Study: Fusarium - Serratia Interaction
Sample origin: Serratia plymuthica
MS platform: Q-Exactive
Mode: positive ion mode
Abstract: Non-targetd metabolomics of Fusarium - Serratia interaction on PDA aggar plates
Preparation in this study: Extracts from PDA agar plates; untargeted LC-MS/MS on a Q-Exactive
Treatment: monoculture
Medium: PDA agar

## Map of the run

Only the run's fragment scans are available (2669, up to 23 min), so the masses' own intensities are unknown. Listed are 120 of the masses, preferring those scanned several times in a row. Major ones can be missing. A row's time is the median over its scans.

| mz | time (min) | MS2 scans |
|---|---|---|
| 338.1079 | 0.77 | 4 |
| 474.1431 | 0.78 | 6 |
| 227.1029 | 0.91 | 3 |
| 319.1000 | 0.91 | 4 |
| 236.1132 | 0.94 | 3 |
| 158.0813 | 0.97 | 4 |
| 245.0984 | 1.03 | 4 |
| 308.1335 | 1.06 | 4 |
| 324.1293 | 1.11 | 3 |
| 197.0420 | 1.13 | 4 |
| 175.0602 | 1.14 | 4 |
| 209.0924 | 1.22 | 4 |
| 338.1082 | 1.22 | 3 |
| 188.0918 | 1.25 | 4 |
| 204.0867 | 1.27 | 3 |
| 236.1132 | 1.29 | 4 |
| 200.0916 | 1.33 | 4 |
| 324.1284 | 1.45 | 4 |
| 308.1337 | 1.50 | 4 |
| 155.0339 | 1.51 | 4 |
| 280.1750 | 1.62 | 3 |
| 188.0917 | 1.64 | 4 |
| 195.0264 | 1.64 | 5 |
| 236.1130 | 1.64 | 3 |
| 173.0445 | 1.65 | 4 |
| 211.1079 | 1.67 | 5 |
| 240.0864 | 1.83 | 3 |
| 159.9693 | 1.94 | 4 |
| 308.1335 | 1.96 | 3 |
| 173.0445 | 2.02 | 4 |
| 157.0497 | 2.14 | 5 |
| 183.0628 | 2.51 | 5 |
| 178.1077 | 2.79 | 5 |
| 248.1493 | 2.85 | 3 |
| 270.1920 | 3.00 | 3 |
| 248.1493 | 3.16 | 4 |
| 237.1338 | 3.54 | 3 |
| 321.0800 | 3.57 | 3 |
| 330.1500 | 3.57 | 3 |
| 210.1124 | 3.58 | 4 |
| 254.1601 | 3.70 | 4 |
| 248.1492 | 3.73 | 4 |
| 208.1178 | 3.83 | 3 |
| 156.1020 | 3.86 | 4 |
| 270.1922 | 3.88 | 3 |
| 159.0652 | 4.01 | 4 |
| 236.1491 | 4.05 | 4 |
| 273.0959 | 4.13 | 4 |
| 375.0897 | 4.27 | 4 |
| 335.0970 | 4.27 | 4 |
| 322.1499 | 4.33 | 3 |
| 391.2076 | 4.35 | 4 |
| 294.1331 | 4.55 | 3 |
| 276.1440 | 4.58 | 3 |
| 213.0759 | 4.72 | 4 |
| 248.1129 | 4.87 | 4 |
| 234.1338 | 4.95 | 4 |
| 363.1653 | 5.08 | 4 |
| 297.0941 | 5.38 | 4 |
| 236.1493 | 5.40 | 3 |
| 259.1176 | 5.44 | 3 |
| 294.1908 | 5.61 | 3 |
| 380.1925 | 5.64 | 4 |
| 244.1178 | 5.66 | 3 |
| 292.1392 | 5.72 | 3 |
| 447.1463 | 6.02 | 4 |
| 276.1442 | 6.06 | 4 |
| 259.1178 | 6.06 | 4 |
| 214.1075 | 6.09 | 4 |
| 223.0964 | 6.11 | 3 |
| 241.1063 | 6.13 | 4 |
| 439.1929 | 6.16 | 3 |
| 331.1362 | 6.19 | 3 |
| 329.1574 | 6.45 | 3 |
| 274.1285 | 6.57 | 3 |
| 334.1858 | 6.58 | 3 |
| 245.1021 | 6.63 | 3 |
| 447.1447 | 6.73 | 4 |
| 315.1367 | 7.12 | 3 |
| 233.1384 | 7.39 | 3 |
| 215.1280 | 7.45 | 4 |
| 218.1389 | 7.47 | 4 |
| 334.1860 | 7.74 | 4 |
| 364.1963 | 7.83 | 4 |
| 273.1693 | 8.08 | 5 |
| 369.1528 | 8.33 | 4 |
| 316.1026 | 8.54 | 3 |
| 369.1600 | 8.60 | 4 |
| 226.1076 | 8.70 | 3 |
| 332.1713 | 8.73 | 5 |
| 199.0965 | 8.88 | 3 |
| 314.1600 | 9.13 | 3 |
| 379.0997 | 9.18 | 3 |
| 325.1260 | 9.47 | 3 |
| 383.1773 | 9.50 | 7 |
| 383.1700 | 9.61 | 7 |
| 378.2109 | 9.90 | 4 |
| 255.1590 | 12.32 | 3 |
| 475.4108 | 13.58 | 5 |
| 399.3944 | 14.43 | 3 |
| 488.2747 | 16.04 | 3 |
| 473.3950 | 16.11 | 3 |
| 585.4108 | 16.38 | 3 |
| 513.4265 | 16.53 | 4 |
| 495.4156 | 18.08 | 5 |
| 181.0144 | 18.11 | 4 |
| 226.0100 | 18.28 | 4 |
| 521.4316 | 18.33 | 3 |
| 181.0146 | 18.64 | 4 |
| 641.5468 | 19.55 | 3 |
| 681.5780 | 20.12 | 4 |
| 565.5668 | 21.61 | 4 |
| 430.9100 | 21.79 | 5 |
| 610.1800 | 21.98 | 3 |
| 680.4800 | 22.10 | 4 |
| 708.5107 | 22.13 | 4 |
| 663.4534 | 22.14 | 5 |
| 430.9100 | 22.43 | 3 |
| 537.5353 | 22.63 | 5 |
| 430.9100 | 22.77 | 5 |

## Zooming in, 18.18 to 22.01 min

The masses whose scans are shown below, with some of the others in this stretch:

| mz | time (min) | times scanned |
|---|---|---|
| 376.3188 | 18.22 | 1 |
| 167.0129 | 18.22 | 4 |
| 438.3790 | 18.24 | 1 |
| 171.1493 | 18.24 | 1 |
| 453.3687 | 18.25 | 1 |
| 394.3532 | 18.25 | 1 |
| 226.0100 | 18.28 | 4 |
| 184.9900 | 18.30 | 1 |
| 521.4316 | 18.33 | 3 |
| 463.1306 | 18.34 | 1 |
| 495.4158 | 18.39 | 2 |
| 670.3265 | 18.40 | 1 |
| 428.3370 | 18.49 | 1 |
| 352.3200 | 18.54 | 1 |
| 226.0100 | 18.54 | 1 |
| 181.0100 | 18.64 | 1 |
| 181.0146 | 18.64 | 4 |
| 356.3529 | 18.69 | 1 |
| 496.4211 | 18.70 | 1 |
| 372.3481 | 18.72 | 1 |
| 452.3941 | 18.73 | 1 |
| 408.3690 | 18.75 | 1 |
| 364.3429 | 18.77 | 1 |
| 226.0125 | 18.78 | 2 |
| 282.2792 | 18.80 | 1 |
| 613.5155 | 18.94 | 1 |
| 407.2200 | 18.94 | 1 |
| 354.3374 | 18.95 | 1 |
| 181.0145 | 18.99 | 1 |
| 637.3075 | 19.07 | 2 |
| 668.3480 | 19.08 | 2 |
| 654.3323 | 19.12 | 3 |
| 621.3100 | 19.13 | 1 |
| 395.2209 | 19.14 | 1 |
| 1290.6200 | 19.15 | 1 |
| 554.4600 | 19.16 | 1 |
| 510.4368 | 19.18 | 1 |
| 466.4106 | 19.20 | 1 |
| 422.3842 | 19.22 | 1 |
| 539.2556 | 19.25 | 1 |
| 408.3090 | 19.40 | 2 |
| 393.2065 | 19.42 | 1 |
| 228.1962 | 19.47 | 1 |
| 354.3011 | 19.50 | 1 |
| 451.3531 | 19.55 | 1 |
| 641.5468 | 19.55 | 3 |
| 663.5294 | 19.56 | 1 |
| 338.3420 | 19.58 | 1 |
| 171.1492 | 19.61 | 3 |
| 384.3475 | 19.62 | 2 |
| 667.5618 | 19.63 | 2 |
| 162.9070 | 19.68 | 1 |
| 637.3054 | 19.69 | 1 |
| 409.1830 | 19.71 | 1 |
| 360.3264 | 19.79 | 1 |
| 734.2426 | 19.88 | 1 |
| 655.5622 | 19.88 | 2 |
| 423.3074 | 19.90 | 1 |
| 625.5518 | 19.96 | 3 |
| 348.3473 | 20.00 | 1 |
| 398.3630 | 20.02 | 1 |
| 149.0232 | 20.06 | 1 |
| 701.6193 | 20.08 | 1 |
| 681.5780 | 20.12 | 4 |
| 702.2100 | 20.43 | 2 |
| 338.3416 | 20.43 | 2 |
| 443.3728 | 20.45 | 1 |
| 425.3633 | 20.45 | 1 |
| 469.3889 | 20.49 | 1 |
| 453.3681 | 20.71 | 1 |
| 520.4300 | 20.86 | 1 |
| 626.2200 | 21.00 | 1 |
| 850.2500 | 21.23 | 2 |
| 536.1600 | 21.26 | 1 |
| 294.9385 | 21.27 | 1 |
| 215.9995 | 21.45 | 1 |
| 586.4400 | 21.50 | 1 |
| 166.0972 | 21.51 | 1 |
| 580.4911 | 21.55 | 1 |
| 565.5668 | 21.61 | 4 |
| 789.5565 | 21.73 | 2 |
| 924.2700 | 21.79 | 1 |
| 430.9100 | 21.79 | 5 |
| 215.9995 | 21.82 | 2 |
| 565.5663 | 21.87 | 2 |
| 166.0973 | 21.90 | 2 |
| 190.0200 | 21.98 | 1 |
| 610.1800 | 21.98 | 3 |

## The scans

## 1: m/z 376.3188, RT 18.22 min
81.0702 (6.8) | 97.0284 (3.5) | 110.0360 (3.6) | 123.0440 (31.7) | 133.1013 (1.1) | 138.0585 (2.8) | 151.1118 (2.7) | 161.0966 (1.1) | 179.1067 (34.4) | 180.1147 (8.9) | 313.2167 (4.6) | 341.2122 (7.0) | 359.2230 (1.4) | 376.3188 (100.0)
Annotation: Small ions: 151.1118 C10H15O+, 123.0440 C7H7O2+, 81.0702 C6H9+. No confident formula. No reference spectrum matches.

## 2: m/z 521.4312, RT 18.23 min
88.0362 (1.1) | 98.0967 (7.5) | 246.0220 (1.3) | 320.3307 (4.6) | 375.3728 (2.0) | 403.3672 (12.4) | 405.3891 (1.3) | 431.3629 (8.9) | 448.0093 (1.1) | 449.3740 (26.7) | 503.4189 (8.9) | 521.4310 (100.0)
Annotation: Best formula C31H56N2O4 as [M+H]+; not identified further.
Assigned peaks: m/z 521.4310 C31H57N2O4+ (precursor); m/z 503.4189 C31H55N2O3+ loss of H2O; m/z 449.3740 C27H49N2O3+ loss of C4H8O; m/z 431.3629 C27H47N2O2+ loss of C4H10O2; m/z 403.3672 C26H47N2O+ loss of C5H10O3; m/z 375.3728 C25H47N2+ loss of C6H10O4; m/z 320.3307 C22H42N+; m/z 98.0967 C6H12N+

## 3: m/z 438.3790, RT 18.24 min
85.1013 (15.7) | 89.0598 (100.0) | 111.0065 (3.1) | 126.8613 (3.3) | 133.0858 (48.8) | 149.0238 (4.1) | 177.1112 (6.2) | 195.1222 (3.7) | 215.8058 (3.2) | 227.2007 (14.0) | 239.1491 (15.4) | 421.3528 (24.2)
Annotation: C23H52NO6+; most likely C23H48O6 as [M+NH4]+. No structure assigned. Confidence 0.93.
Assigned peaks: m/z 421.3528 C23H49O6+ loss of NH3; m/z 239.1491 C10H23O6+ loss of C13H29N; m/z 227.2007 C14H27O2+; m/z 85.1013 C6H13+
Possible structures for C23H48O6 [M+NH4]+ (probability): 2-[2-[2-[2-(2-tridecoxyethoxy)ethoxy]ethoxy]ethoxy]ethanol, CCCCCCCCCCCCCOCCOCCOCCOCCOCCO, p=45%; none of these, p=55%

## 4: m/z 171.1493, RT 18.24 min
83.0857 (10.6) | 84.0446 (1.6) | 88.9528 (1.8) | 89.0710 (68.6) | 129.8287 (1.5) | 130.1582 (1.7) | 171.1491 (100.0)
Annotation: C9H19N2O+; most likely C9H18N2O as [M+H]+. No structure assigned. Confidence 0.93.
Assigned peaks: m/z 171.1491 C9H19N2O+ (precursor); m/z 89.0710 C3H9N2O+ loss of C6H10; m/z 83.0857 C6H11+ loss of C3H8N2O
Possible structures for C9H18N2O [M+H]+ (probability): 2-amino-N-cyclohexylpropanamide, CC(N)C(=O)NC1CCCCC1, p=8%; 2-(methylamino)-N-(1-methylcyclopentyl)acetamide, CNCC(=O)NC1(C)CCCC1, p=4%; 1-Cyclohexyl-3-ethylurea, CCNC(=O)NC1CCCCC1, p=4%; none of these, p=84%

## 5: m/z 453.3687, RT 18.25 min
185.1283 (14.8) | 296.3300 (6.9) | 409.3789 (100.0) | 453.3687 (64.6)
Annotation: Tentative composition C26H49N2O4+. Confidence 0.67.
Assigned peaks: m/z 453.3687 C26H49N2O4+ (precursor); m/z 409.3789 C25H49N2O2+ loss of CO2; m/z 296.3300 C20H42N+ loss of C6H7NO4; m/z 185.1283 C9H17N2O2+

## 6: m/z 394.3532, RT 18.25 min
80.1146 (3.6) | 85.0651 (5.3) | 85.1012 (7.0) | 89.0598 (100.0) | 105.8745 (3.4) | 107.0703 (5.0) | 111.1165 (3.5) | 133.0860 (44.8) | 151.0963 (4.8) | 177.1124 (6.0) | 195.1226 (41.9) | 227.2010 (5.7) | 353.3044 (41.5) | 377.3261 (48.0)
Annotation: C21H48NO5+; most likely C21H44O5 as [M+NH4]+. No structure assigned. Confidence 0.92.
Assigned peaks: m/z 377.3261 C21H45O5+ loss of NH3; m/z 195.1226 C8H19O5+ loss of C13H29N; m/z 151.0963 C6H15O4+; m/z 107.0703 C4H11O3+; m/z 85.1012 C6H13+; m/z 85.0651 C5H9O+
Possible structures for C21H44O5 [M+NH4]+ (probability): 2-[2-[2-(2-tridecoxyethoxy)ethoxy]ethoxy]ethanol, CCCCCCCCCCCCCOCCOCCOCCOCCO, p=13%; 2-[2-[2-(2-tridecan-7-yloxyethoxy)ethoxy]ethoxy]ethanol, CCCCCCC(CCCCCC)OCCOCCOCCOCCO, p=6%; CCCCCCCCCCCC(C)OCCOCCOCCOCCO (in silico), p=4%; none of these, p=77%

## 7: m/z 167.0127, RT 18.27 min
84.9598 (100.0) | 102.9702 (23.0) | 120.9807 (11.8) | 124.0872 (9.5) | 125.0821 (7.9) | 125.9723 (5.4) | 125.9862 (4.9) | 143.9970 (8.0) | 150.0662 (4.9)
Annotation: Likely inorganic or metal-containing ion. Confidence 0.80.

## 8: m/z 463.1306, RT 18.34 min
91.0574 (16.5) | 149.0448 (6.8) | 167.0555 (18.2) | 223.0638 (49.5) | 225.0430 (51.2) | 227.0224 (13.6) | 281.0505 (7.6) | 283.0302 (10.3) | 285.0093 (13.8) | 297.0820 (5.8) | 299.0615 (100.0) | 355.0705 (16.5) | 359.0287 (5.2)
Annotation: Likely siloxane background ion. Confidence 0.92.

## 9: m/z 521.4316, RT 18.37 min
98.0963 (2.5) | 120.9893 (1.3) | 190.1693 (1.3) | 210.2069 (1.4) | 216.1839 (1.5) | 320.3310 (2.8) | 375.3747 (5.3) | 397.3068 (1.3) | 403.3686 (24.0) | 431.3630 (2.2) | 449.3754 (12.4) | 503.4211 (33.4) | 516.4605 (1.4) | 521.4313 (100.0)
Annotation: Best formula C31H56N2O4 as [M+H]+; not identified further.
Assigned peaks: m/z 521.4313 C31H57N2O4+ (precursor); m/z 503.4211 C31H55N2O3+ loss of H2O; m/z 449.3754 C27H49N2O3+ loss of C4H8O; m/z 431.3630 C27H47N2O2+ loss of C4H10O2; m/z 403.3686 C26H47N2O+ loss of C5H10O3; m/z 375.3747 C25H47N2+ loss of C6H10O4; m/z 320.3310 C22H42N+; m/z 98.0963 C6H12N+

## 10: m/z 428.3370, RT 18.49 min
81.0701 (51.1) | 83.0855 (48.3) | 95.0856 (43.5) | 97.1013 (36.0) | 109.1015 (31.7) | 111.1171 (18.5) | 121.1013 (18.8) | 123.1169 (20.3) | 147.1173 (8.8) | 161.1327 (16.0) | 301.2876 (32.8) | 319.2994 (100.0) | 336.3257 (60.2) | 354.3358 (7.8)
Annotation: Ion formula C24H46NO5+; adduct and structure open. Confidence 0.96.
Assigned peaks: m/z 354.3358 C22H44NO2+ loss of C2H2O3; m/z 336.3257 C22H42NO+ loss of C2H4O4; m/z 319.2994 C22H39O+ loss of C2H7NO4; m/z 301.2876 C22H37+; m/z 161.1327 C12H17+; m/z 147.1173 C11H15+; m/z 123.1169 C9H15+; m/z 121.1013 C9H13+; m/z 111.1171 C8H15+; m/z 109.1015 C8H13+; m/z 97.1013 C7H13+; m/z 95.0856 C7H11+; m/z 83.0855 C6H11+; m/z 81.0701 C6H9+

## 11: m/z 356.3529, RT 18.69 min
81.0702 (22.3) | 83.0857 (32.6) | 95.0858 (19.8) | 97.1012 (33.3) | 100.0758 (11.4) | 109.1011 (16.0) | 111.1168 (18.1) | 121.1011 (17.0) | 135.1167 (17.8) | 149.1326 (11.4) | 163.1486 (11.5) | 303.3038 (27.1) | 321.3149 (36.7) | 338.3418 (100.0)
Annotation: Ion formula C22H46NO2+; adduct and structure open. Confidence 1.00.
Assigned peaks: m/z 338.3418 C22H44NO+ loss of H2O; m/z 321.3149 C22H41O+ loss of H2O + NH3; m/z 303.3038 C22H39+ loss of 2 H2O + NH3; m/z 163.1486 C12H19+; m/z 149.1326 C11H17+; m/z 135.1167 C10H15+; m/z 121.1011 C9H13+; m/z 111.1168 C8H15+; m/z 109.1011 C8H13+; m/z 100.0758 C5H10NO+; m/z 97.1012 C7H13+; m/z 95.0858 C7H11+; m/z 83.0857 C6H11+; m/z 81.0702 C6H9+

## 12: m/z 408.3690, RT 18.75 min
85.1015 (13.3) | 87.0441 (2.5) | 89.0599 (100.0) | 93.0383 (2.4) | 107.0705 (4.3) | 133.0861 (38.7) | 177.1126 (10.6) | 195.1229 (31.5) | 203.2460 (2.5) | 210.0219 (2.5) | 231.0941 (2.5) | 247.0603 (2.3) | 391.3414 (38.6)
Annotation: [M+NH4]+ of C22H46O5; a weak lead is 2-[2-[2-(2-tetradecoxyethoxy)ethoxy]ethoxy]ethanol, CCCCCCCCCCCCCCOCCOCCOCCOCCO or something close to it. Confidence 0.68.
Assigned peaks: m/z 391.3414 C22H47O5+ loss of NH3; m/z 195.1229 C8H19O5+; m/z 107.0705 C4H11O3+; m/z 85.1015 C6H13+

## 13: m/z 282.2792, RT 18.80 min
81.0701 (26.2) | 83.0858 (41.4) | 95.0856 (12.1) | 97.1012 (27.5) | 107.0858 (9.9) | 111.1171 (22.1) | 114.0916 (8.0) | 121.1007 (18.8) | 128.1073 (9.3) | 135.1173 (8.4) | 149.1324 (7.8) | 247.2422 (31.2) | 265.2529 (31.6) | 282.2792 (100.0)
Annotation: [M+H]+ of C18H35NO. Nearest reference: FA 18:1 amide; the fit is partial.
Assigned peaks: m/z 282.2792 C18H36NO+ (precursor); m/z 265.2529 C18H33O+ loss of NH3; m/z 247.2422 C18H31+ loss of H2O + NH3; m/z 149.1324 C11H17+; m/z 135.1173 C10H15+; m/z 128.1073 C7H14NO+ loss of C11H22; m/z 121.1007 C9H13+; m/z 114.0916 C6H12NO+ loss of C12H24; m/z 111.1171 C8H15+ loss of C10H21NO; m/z 107.0858 C8H11+; m/z 97.1012 C7H13+ loss of C11H23NO; m/z 95.0856 C7H11+ loss of C11H25NO; m/z 83.0858 C6H11+ loss of C12H25NO; m/z 81.0701 C6H9+

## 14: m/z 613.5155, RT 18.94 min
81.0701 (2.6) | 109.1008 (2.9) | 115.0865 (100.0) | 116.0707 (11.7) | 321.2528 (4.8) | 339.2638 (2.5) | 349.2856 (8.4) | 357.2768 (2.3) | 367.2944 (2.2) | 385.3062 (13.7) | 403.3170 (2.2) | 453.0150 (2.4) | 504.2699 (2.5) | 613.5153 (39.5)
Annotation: Tentative formulas, best first: C35H69N2O6+ 0.62. If C35H69N2O6+: assigned product ions: 385.3062 C21H41N2O4+, 321.2528 C19H33N2O2+, 116.0707 C5H10NO2+, 115.0865 C5H11N2O+. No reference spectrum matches.

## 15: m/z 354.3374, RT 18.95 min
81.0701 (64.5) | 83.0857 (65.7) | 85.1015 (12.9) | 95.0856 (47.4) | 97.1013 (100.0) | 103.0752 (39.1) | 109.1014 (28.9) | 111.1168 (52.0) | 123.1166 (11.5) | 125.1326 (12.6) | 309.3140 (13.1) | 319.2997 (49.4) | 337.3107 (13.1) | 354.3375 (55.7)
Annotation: Ion formula C22H44NO2+; adduct and structure open. Confidence 0.96.
Assigned peaks: m/z 354.3375 C22H44NO2+ (precursor); m/z 337.3107 C22H41O2+ loss of NH3; m/z 319.2997 C22H39O+ loss of H2O + NH3; m/z 309.3140 C21H41O+ loss of CH3NO; m/z 125.1326 C9H17+; m/z 123.1166 C9H15+; m/z 111.1168 C8H15+; m/z 109.1014 C8H13+; m/z 103.0752 C5H11O2+; m/z 97.1013 C7H13+; m/z 95.0856 C7H11+; m/z 85.1015 C6H13+; m/z 83.0857 C6H11+; m/z 81.0701 C6H9+

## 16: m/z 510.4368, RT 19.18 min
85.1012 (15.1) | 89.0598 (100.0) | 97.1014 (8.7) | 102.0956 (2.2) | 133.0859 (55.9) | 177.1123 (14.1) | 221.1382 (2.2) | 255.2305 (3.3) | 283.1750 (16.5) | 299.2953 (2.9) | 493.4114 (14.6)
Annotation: C27H60NO7+; most likely C27H56O7 as [M+NH4]+. No structure assigned. Confidence 0.97.
Assigned peaks: m/z 493.4114 C27H57O7+ loss of NH3; m/z 283.1750 C12H27O7+; m/z 97.1014 C7H13+; m/z 85.1012 C6H13+
Possible structures for C27H56O7 [M+NH4]+ (probability): CCCCCCCCCCCCCCCOCCOCCOCCOCCOCCOCCO, p=50%; none of these, p=50%

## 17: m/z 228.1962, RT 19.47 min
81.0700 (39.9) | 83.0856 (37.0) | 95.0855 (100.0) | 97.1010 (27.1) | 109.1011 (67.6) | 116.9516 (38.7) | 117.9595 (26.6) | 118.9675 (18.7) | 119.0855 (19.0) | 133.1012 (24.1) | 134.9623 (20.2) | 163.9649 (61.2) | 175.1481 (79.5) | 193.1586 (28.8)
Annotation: Ion formula C13H26NO2+; adduct and structure open. Confidence 0.99.
Assigned peaks: m/z 193.1586 C13H21O+ loss of H2O + NH3; m/z 175.1481 C13H19+ loss of 2 H2O + NH3; m/z 133.1012 C10H13+; m/z 119.0855 C9H11+; m/z 109.1011 C8H13+ loss of C5H13NO2; m/z 97.1010 C7H13+ loss of C6H13NO2; m/z 95.0855 C7H11+ loss of C6H15NO2; m/z 83.0856 C6H11+ loss of C7H15NO2; m/z 81.0700 C6H9+ loss of C7H17NO2

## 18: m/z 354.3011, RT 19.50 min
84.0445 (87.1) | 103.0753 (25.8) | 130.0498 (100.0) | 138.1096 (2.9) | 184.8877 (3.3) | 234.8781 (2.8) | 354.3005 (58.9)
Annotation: C21H40NO3+; most likely C21H39NO3 as [M+H]+. No structure assigned. Confidence 0.94.
Assigned peaks: m/z 354.3005 C21H40NO3+ (precursor); m/z 130.0498 C5H8NO3+; m/z 103.0753 C5H11O2+; m/z 84.0445 C4H6NO+
Possible structures for C21H39NO3 [M+H]+ (probability): hexadecyl (2S)-5-oxopyrrolidine-2-carboxylate, CCCCCCCCCCCCCCCCOC(=O)C1CCC(=O)N1, p=48%; none of these, p=52%

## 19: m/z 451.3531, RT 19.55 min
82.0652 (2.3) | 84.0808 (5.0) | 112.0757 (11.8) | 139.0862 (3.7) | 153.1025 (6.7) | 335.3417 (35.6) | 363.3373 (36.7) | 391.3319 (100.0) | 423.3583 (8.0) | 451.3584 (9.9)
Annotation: Ion formula C26H47N2O4+; adduct and structure open. Confidence 0.95. Class: Carboxylic acids and derivatives.
Assigned peaks: m/z 451.3584 C26H47N2O4+ (precursor); m/z 423.3583 C25H47N2O3+ loss of CO; m/z 391.3319 C24H43N2O2+ loss of C2H4O2; m/z 363.3373 C23H43N2O+ loss of C3H4O3; m/z 335.3417 C22H43N2+ loss of C4H4O4; m/z 153.1025 C8H13N2O+; m/z 112.0757 C6H10NO+; m/z 84.0808 C5H10N+

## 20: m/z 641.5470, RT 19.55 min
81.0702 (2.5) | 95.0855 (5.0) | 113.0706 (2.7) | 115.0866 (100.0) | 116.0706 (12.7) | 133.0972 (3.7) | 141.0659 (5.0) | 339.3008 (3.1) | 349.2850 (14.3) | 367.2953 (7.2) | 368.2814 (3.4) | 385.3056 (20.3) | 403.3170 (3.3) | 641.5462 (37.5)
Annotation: C37H73N2O6+; most likely C37H72N2O6 as [M+H]+. No structure assigned. Confidence 0.99.
Assigned peaks: m/z 641.5462 C37H73N2O6+ (precursor); m/z 385.3056 C21H41N2O4+; m/z 367.2953 C21H39N2O3+; m/z 349.2850 C21H37N2O2+; m/z 141.0659 C6H9N2O2+; m/z 116.0706 C5H10NO2+; m/z 115.0866 C5H11N2O+; m/z 95.0855 C7H11+

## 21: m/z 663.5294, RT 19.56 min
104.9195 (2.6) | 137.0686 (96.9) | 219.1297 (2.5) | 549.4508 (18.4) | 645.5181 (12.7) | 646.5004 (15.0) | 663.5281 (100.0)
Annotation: Comes out with scan 20, and together they fit one molecule, C37H72N2O6, as [M+H]+ there and [M+Na]+ here. So this ion is probably C37H72N2NaO6+.
Assigned peaks: m/z 663.5281 C37H72N2NaO6+ (precursor); m/z 646.5004 C37H69NNaO6+ loss of NH3; m/z 645.5181 C37H70N2NaO5+ loss of H2O; m/z 137.0686 C5H10N2NaO+

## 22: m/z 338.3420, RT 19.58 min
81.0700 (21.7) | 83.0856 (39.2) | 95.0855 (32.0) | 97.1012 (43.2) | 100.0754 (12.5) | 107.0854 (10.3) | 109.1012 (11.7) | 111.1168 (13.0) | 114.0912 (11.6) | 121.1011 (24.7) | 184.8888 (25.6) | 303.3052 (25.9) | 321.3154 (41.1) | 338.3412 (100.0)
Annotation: Ion formula C22H44NO+; adduct and structure open. Confidence 1.00. Class: Fatty Acyls.
Assigned peaks: m/z 338.3412 C22H44NO+ (precursor); m/z 321.3154 C22H41O+ loss of NH3; m/z 303.3052 C22H39+ loss of H2O + NH3; m/z 121.1011 C9H13+; m/z 114.0912 C6H12NO+; m/z 111.1168 C8H15+; m/z 109.1012 C8H13+; m/z 107.0854 C8H11+; m/z 100.0754 C5H10NO+; m/z 97.1012 C7H13+; m/z 95.0855 C7H11+; m/z 83.0856 C6H11+; m/z 81.0700 C6H9+

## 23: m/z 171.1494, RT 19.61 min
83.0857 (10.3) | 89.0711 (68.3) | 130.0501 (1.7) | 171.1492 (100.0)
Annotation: C9H19N2O+; most likely C9H18N2O as [M+H]+. No structure assigned. Confidence 0.93.
Assigned peaks: m/z 171.1492 C9H19N2O+ (precursor); m/z 89.0711 C3H9N2O+ loss of C6H10; m/z 83.0857 C6H11+ loss of C3H8N2O
Possible structures for C9H18N2O [M+H]+ (probability): 3-Cyclohexyl-1,1-dimethylurea, CN(C)C(=O)NC1CCCCC1, p=10%; none of these, p=90%

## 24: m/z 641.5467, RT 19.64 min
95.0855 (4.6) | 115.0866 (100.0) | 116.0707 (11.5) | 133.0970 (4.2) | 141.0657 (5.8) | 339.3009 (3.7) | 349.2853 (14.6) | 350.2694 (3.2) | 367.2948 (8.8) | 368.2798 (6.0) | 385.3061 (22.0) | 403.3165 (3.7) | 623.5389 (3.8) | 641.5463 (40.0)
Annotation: C37H73N2O6+; most likely C37H72N2O6 as [M+H]+. No structure assigned. Confidence 0.99.
Assigned peaks: m/z 641.5463 C37H73N2O6+ (precursor); m/z 385.3061 C21H41N2O4+; m/z 368.2798 C21H38NO4+; m/z 367.2948 C21H39N2O3+; m/z 349.2853 C21H37N2O2+; m/z 141.0657 C6H9N2O2+; m/z 133.0970 C5H13N2O2+; m/z 116.0707 C5H10NO2+; m/z 115.0866 C5H11N2O+; m/z 95.0855 C7H11+

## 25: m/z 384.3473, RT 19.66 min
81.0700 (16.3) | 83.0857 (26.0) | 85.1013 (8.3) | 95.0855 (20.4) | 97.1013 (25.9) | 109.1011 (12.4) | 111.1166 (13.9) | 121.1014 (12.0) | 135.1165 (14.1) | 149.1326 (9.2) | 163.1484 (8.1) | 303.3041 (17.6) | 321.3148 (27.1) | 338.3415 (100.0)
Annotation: C23H46NO3+; most likely C23H45NO3 as [M+H]+. No structure assigned. Confidence 0.98.
Assigned peaks: m/z 338.3415 C22H44NO+ loss of CH2O2; m/z 321.3148 C22H41O+ loss of CH5NO2; m/z 303.3041 C22H39+; m/z 163.1484 C12H19+; m/z 149.1326 C11H17+; m/z 135.1165 C10H15+; m/z 121.1014 C9H13+; m/z 111.1166 C8H15+; m/z 109.1011 C8H13+; m/z 97.1013 C7H13+; m/z 95.0855 C7H11+; m/z 85.1013 C6H13+; m/z 83.0857 C6H11+; m/z 81.0700 C6H9+
Possible structures for C23H45NO3 [M+H]+ (probability): 23-amino-23-oxotricosanoic acid, NC(=O)CCCCCCCCCCCCCCCCCCCCCC(=O)O, p=14%; none of these, p=86%

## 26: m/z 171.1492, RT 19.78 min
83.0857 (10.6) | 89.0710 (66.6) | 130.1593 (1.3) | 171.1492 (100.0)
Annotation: C9H19N2O+; most likely C9H18N2O as [M+H]+. No structure assigned. Confidence 0.96.
Assigned peaks: m/z 171.1492 C9H19N2O+ (precursor); m/z 89.0710 C3H9N2O+ loss of C6H10; m/z 83.0857 C6H11+ loss of C3H8N2O
Possible structures for C9H18N2O [M+H]+ (probability): 3-Cyclohexyl-1,1-dimethylurea, CN(C)C(=O)NC1CCCCC1, p=33%; 2-(cyclohexylamino)propanamide, CC(NC1CCCCC1)C(N)=O, p=3%; none of these, p=64%

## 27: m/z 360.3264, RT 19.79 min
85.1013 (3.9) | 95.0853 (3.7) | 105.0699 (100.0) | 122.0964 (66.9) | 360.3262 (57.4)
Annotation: C24H42NO+; most likely C24H41NO as [M+H]+. No structure assigned. Confidence 1.00.
Assigned peaks: m/z 360.3262 C24H42NO+ (precursor); m/z 122.0964 C8H12N+; m/z 105.0699 C8H9+

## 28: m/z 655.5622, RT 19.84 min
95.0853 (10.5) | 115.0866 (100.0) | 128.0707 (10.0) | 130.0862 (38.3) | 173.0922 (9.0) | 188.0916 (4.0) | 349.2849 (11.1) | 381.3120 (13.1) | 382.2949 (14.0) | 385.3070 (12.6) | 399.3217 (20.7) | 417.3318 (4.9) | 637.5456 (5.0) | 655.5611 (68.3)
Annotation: C38H75N2O6+; most likely C38H74N2O6 as [M+H]+. No structure assigned. Confidence 0.97.
Assigned peaks: m/z 655.5611 C38H75N2O6+ (precursor); m/z 417.3318 C22H45N2O5+; m/z 399.3217 C22H43N2O4+; m/z 385.3070 C21H41N2O4+; m/z 382.2949 C22H40NO4+; m/z 381.3120 C22H41N2O3+; m/z 349.2849 C21H37N2O2+; m/z 173.0922 C7H13N2O3+; m/z 130.0862 C6H12NO2+; m/z 128.0707 C6H10NO2+; m/z 115.0866 C5H11N2O+; m/z 95.0853 C7H11+

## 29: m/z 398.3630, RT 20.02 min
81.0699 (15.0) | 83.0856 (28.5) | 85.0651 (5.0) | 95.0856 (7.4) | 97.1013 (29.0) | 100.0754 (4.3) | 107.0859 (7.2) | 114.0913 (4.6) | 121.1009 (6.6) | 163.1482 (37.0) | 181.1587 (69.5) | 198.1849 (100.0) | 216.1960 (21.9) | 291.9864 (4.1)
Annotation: C24H48NO3+; most likely C24H47NO3 as [M+H]+. No structure assigned. Confidence 0.99.
Assigned peaks: m/z 216.1960 C12H26NO2+ loss of C12H22O; m/z 198.1849 C12H24NO+; m/z 181.1587 C12H21O+; m/z 163.1482 C12H19+; m/z 121.1009 C9H13+; m/z 114.0913 C6H12NO+; m/z 107.0859 C8H11+; m/z 100.0754 C5H10NO+; m/z 97.1013 C7H13+; m/z 95.0856 C7H11+; m/z 85.0651 C5H9O+; m/z 83.0856 C6H11+; m/z 81.0699 C6H9+
Possible structures for C24H47NO3 [M+H]+ (probability): 12-(dodecanoylamino)dodecanoic acid, CCCCCCCCCCCC(=O)NCCCCCCCCCCCC(=O)O, p=13%; CCCCCCCCCCCC(=O)OC(CCCCCCCCC)CC(N)=O (in silico), p=8%; none of these, p=79%

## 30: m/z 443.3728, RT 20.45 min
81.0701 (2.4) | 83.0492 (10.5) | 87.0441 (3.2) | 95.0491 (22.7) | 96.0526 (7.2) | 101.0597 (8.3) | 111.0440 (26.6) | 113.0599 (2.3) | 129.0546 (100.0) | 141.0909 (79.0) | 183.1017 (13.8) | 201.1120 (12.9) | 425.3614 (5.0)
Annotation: C26H51O5+; most likely C26H50O5 as [M+H]+. No structure assigned. Confidence 0.98.
Assigned peaks: m/z 425.3614 C26H49O4+ loss of H2O; m/z 201.1120 C10H17O4+; m/z 183.1017 C10H15O3+; m/z 141.0909 C8H13O2+; m/z 129.0546 C6H9O3+; m/z 111.0440 C6H7O2+; m/z 101.0597 C5H9O2+; m/z 95.0491 C6H7O+; m/z 83.0492 C5H7O+

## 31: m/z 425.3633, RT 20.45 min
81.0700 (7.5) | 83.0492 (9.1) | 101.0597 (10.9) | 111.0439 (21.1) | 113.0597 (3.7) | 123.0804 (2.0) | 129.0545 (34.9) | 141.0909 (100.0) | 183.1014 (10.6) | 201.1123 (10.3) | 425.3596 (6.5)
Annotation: Appears at about the same time as scan 30, and the two masses fit one molecule, C26H50O5, as [M+H]+ there and [M+H-H2O]+ here. So this ion is probably C26H49O4+.
Assigned peaks: m/z 425.3596 C26H49O4+ (precursor); m/z 201.1123 C10H17O4+; m/z 183.1014 C10H15O3+; m/z 141.0909 C8H13O2+; m/z 129.0545 C6H9O3+; m/z 111.0439 C6H7O2+; m/z 101.0597 C5H9O2+; m/z 83.0492 C5H7O+; m/z 81.0700 C6H9+

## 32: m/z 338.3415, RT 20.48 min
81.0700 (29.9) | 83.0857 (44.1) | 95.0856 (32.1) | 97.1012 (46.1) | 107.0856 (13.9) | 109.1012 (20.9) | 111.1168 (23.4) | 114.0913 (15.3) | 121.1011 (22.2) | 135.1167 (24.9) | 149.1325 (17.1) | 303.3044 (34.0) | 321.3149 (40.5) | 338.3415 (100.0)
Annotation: Ion formula C22H44NO+; adduct and structure open. Confidence 1.00.
Assigned peaks: m/z 338.3415 C22H44NO+ (precursor); m/z 321.3149 C22H41O+ loss of NH3; m/z 303.3044 C22H39+ loss of H2O + NH3; m/z 149.1325 C11H17+; m/z 135.1167 C10H15+; m/z 121.1011 C9H13+; m/z 114.0913 C6H12NO+; m/z 111.1168 C8H15+; m/z 109.1012 C8H13+; m/z 107.0856 C8H11+; m/z 97.1012 C7H13+; m/z 95.0856 C7H11+; m/z 83.0857 C6H11+; m/z 81.0700 C6H9+

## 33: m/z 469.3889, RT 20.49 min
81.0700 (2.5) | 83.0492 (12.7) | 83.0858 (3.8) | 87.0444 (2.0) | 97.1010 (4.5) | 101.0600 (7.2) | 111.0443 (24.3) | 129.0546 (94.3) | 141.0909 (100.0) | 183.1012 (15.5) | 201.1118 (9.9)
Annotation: Formula C28H52O5 ([M+H]+), rings plus double bonds: 3. No structure assigned.
Assigned peaks: m/z 201.1118 C10H17O4+; m/z 183.1012 C10H15O3+; m/z 141.0909 C8H13O2+; m/z 129.0546 C6H9O3+; m/z 111.0443 C6H7O2+; m/z 101.0600 C5H9O2+; m/z 97.1010 C7H13+; m/z 83.0492 C5H7O+

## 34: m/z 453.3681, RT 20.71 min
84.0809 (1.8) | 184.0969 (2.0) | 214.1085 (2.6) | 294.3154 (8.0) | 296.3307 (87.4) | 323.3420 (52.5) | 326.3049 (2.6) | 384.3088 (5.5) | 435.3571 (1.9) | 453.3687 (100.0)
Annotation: Tentative composition C26H49N2O4+. Confidence 0.58.
Assigned peaks: m/z 453.3687 C26H49N2O4+ (precursor); m/z 384.3088 C22H42NO4+ loss of C4H7N; m/z 323.3420 C21H43N2+ loss of C5H6O4; m/z 296.3307 C20H42N+ loss of C6H7NO4; m/z 294.3154 C20H40N+ loss of C6H9NO4

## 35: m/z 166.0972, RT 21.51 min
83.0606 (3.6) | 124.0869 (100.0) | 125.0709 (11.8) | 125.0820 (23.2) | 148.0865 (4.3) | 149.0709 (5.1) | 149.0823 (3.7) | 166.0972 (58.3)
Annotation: C8H12N3O+; most likely C8H11N3O as [M+H]+. No structure assigned. Confidence 0.88.
Assigned peaks: m/z 166.0972 C8H12N3O+ (precursor); m/z 149.0709 C8H9N2O+ loss of NH3; m/z 148.0865 C8H10N3+ loss of H2O; m/z 125.0709 C6H9N2O+ loss of C2H3N; m/z 124.0869 C6H10N3+ loss of C2H2O
Possible structures for C8H11N3O [M+H]+ (probability): N-(2,5-dimethylpyrimidin-4-yl)acetamide, CC(=O)Nc1nc(C)ncc1C (in silico), p=9%; CC(=O)Nc1cnc(C)nc1C (in silico), p=4%; CC(=O)Nc1nc(C)cnc1C (in silico), p=4%; none of these, p=83%

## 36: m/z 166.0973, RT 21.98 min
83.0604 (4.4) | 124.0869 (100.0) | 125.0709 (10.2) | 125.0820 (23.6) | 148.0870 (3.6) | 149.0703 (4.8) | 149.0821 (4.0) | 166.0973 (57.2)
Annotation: C8H12N3O+; most likely C8H11N3O as [M+H]+. No structure assigned. Confidence 0.88.
Assigned peaks: m/z 166.0973 C8H12N3O+ (precursor); m/z 149.0703 C8H9N2O+ loss of NH3; m/z 125.0709 C6H9N2O+ loss of C2H3N; m/z 124.0869 C6H10N3+ loss of C2H2O; m/z 83.0604 C4H7N2+ loss of C4H5NO
Possible structures for C8H11N3O [M+H]+ (probability): N-(2,5-dimethylpyrimidin-4-yl)acetamide, CC(=O)Nc1nc(C)ncc1C (in silico), p=9%; CC(=O)Nc1cnc(C)nc1C (in silico), p=4%; CC(=O)Nc1nc(C)cnc1C (in silico), p=4%; none of these, p=83%

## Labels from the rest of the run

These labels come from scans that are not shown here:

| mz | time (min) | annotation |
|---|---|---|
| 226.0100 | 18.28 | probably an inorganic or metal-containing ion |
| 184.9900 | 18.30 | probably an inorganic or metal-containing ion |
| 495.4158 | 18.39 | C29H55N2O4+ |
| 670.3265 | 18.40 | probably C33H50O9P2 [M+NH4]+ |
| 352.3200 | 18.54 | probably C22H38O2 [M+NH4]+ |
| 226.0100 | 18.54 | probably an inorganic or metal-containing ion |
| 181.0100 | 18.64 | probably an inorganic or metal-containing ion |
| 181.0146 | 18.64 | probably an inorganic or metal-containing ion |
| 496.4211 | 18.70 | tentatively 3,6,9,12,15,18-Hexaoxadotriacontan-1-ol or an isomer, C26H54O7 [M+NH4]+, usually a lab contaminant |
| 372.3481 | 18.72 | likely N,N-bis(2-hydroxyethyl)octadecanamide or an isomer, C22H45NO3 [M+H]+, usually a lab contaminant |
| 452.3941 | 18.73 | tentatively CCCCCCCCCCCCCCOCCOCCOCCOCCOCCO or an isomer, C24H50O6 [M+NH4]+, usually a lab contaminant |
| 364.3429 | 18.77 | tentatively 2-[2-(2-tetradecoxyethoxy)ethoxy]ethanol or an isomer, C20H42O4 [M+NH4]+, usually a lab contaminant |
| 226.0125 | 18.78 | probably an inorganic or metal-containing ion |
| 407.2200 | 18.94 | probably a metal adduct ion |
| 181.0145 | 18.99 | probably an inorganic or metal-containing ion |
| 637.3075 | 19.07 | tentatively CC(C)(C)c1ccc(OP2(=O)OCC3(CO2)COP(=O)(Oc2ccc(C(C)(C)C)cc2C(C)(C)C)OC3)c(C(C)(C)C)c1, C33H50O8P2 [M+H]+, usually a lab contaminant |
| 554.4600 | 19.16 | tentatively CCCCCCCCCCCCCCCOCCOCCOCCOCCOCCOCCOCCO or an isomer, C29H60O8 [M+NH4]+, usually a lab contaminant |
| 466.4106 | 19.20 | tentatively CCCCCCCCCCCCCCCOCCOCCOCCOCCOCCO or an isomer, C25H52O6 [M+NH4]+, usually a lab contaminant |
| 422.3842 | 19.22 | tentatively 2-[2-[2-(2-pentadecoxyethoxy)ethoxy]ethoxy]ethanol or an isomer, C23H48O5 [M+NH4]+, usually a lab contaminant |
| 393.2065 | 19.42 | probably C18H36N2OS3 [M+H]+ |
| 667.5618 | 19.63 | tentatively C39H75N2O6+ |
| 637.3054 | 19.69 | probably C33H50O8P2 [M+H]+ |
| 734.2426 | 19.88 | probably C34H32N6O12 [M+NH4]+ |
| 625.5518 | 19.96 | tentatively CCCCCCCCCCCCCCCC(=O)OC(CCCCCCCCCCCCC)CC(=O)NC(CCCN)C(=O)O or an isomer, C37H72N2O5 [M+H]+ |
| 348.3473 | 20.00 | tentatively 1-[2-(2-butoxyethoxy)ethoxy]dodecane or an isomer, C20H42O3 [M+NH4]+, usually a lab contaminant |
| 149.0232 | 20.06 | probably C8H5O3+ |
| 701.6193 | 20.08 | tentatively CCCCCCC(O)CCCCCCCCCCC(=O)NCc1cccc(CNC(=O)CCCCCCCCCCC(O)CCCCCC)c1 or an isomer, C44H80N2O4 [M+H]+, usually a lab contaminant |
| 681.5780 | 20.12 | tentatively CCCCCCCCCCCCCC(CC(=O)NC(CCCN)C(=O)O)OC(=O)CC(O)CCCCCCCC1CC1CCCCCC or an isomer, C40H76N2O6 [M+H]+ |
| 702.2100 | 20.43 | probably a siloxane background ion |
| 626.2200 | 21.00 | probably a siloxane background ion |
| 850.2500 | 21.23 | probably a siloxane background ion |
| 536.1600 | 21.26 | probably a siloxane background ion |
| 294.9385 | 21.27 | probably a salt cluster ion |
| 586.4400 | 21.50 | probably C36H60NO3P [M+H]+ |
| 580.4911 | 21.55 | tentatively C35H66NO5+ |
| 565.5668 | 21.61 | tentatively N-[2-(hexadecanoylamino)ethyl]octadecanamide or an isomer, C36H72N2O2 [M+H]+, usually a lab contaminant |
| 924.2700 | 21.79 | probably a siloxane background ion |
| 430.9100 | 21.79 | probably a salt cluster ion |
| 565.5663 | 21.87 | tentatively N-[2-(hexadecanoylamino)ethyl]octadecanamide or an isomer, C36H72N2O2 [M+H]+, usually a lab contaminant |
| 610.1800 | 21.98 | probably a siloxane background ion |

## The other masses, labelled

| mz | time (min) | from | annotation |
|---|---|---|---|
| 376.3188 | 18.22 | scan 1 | unassigned |
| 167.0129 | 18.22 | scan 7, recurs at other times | probably an inorganic or metal-containing ion (perhaps background, or a peak's tail) |
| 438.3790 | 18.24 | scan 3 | probably C23H48O6 [M+NH4]+ |
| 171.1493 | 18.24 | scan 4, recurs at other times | probably C9H18N2O [M+H]+ (perhaps background, or a peak's tail) |
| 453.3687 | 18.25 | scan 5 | tentatively C26H49N2O4+ |
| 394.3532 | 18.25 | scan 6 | probably C21H44O5 [M+NH4]+ |
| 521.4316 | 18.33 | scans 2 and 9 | probably C31H56N2O4 [M+H]+ |
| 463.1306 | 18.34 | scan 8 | probably a siloxane background ion |
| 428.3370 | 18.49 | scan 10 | C24H46NO5+ |
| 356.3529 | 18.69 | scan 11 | C22H46NO2+ |
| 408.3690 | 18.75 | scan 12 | tentatively 2-[2-[2-(2-tetradecoxyethoxy)ethoxy]ethoxy]ethanol or an isomer, C22H46O5 [M+NH4]+, usually a lab contaminant |
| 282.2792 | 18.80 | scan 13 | tentatively FA 18:1 amide or an isomer, C18H35NO [M+H]+, usually a lab contaminant |
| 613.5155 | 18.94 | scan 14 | unassigned |
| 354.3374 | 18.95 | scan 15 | C22H44NO2+ |
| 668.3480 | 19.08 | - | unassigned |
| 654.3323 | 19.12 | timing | probably [M+NH4]+ of the molecule that gives 637.3075 (C33H50O8P2), usually a lab contaminant |
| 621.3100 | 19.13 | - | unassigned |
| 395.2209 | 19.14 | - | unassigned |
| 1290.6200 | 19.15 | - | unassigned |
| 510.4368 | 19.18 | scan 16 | probably C27H56O7 [M+NH4]+ |
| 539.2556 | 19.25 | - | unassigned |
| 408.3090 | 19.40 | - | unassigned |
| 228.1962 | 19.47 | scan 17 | C13H26NO2+ |
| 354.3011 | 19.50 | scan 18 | probably C21H39NO3 [M+H]+ |
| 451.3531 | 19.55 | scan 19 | C26H47N2O4+ |
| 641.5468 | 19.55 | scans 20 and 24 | probably C37H72N2O6 [M+H]+ |
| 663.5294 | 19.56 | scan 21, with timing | probably [M+Na]+ of the molecule that gives 641.5468 (C37H72N2O6) |
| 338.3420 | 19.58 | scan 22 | C22H44NO+ |
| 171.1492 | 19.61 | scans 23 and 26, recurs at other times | probably C9H18N2O [M+H]+ (perhaps background, or a peak's tail) |
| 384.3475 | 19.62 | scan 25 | probably C23H45NO3 [M+H]+ |
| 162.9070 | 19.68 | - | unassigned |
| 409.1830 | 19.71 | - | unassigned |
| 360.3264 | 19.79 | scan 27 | probably C24H41NO [M+H]+ |
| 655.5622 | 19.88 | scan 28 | probably C38H74N2O6 [M+H]+ |
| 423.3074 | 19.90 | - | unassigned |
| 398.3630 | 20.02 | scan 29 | probably C24H47NO3 [M+H]+ |
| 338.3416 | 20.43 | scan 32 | C22H44NO+ |
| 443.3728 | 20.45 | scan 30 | probably C26H50O5 [M+H]+ |
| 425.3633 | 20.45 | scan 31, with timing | probably [M+H-H2O]+ of the molecule that gives 443.3728 (C26H50O5) |
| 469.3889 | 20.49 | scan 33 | probably C28H52O5 [M+H]+ |
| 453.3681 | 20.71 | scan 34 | tentatively C26H49N2O4+ |
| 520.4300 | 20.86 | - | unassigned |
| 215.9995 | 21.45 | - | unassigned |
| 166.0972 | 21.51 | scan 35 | probably C8H11N3O [M+H]+ |
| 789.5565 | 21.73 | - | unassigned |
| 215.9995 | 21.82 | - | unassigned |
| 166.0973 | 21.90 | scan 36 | probably C8H11N3O [M+H]+ |
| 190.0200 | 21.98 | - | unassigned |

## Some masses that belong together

- At 19.07 min, 2 masses probably come from one molecule, tentatively CC(C)(C)c1ccc(OP2(=O)OCC3(CO2)COP(=O)(Oc2ccc(C(C)(C)C)cc2C(C)(C)C)OC3)c(C(C)(C)C)c1 (C33H50O8P2), usually a lab contaminant: 637.3075 [M+H]+ and 654.3323 [M+NH4]+.
- At 19.55 min, 2 masses probably come from one molecule, C37H72N2O6: 641.5468 [M+H]+ and 663.5294 [M+Na]+.
- At 20.45 min, 2 masses probably come from one molecule, C26H50O5: 443.3728 [M+H]+ and 425.3633 [M+H-H2O]+.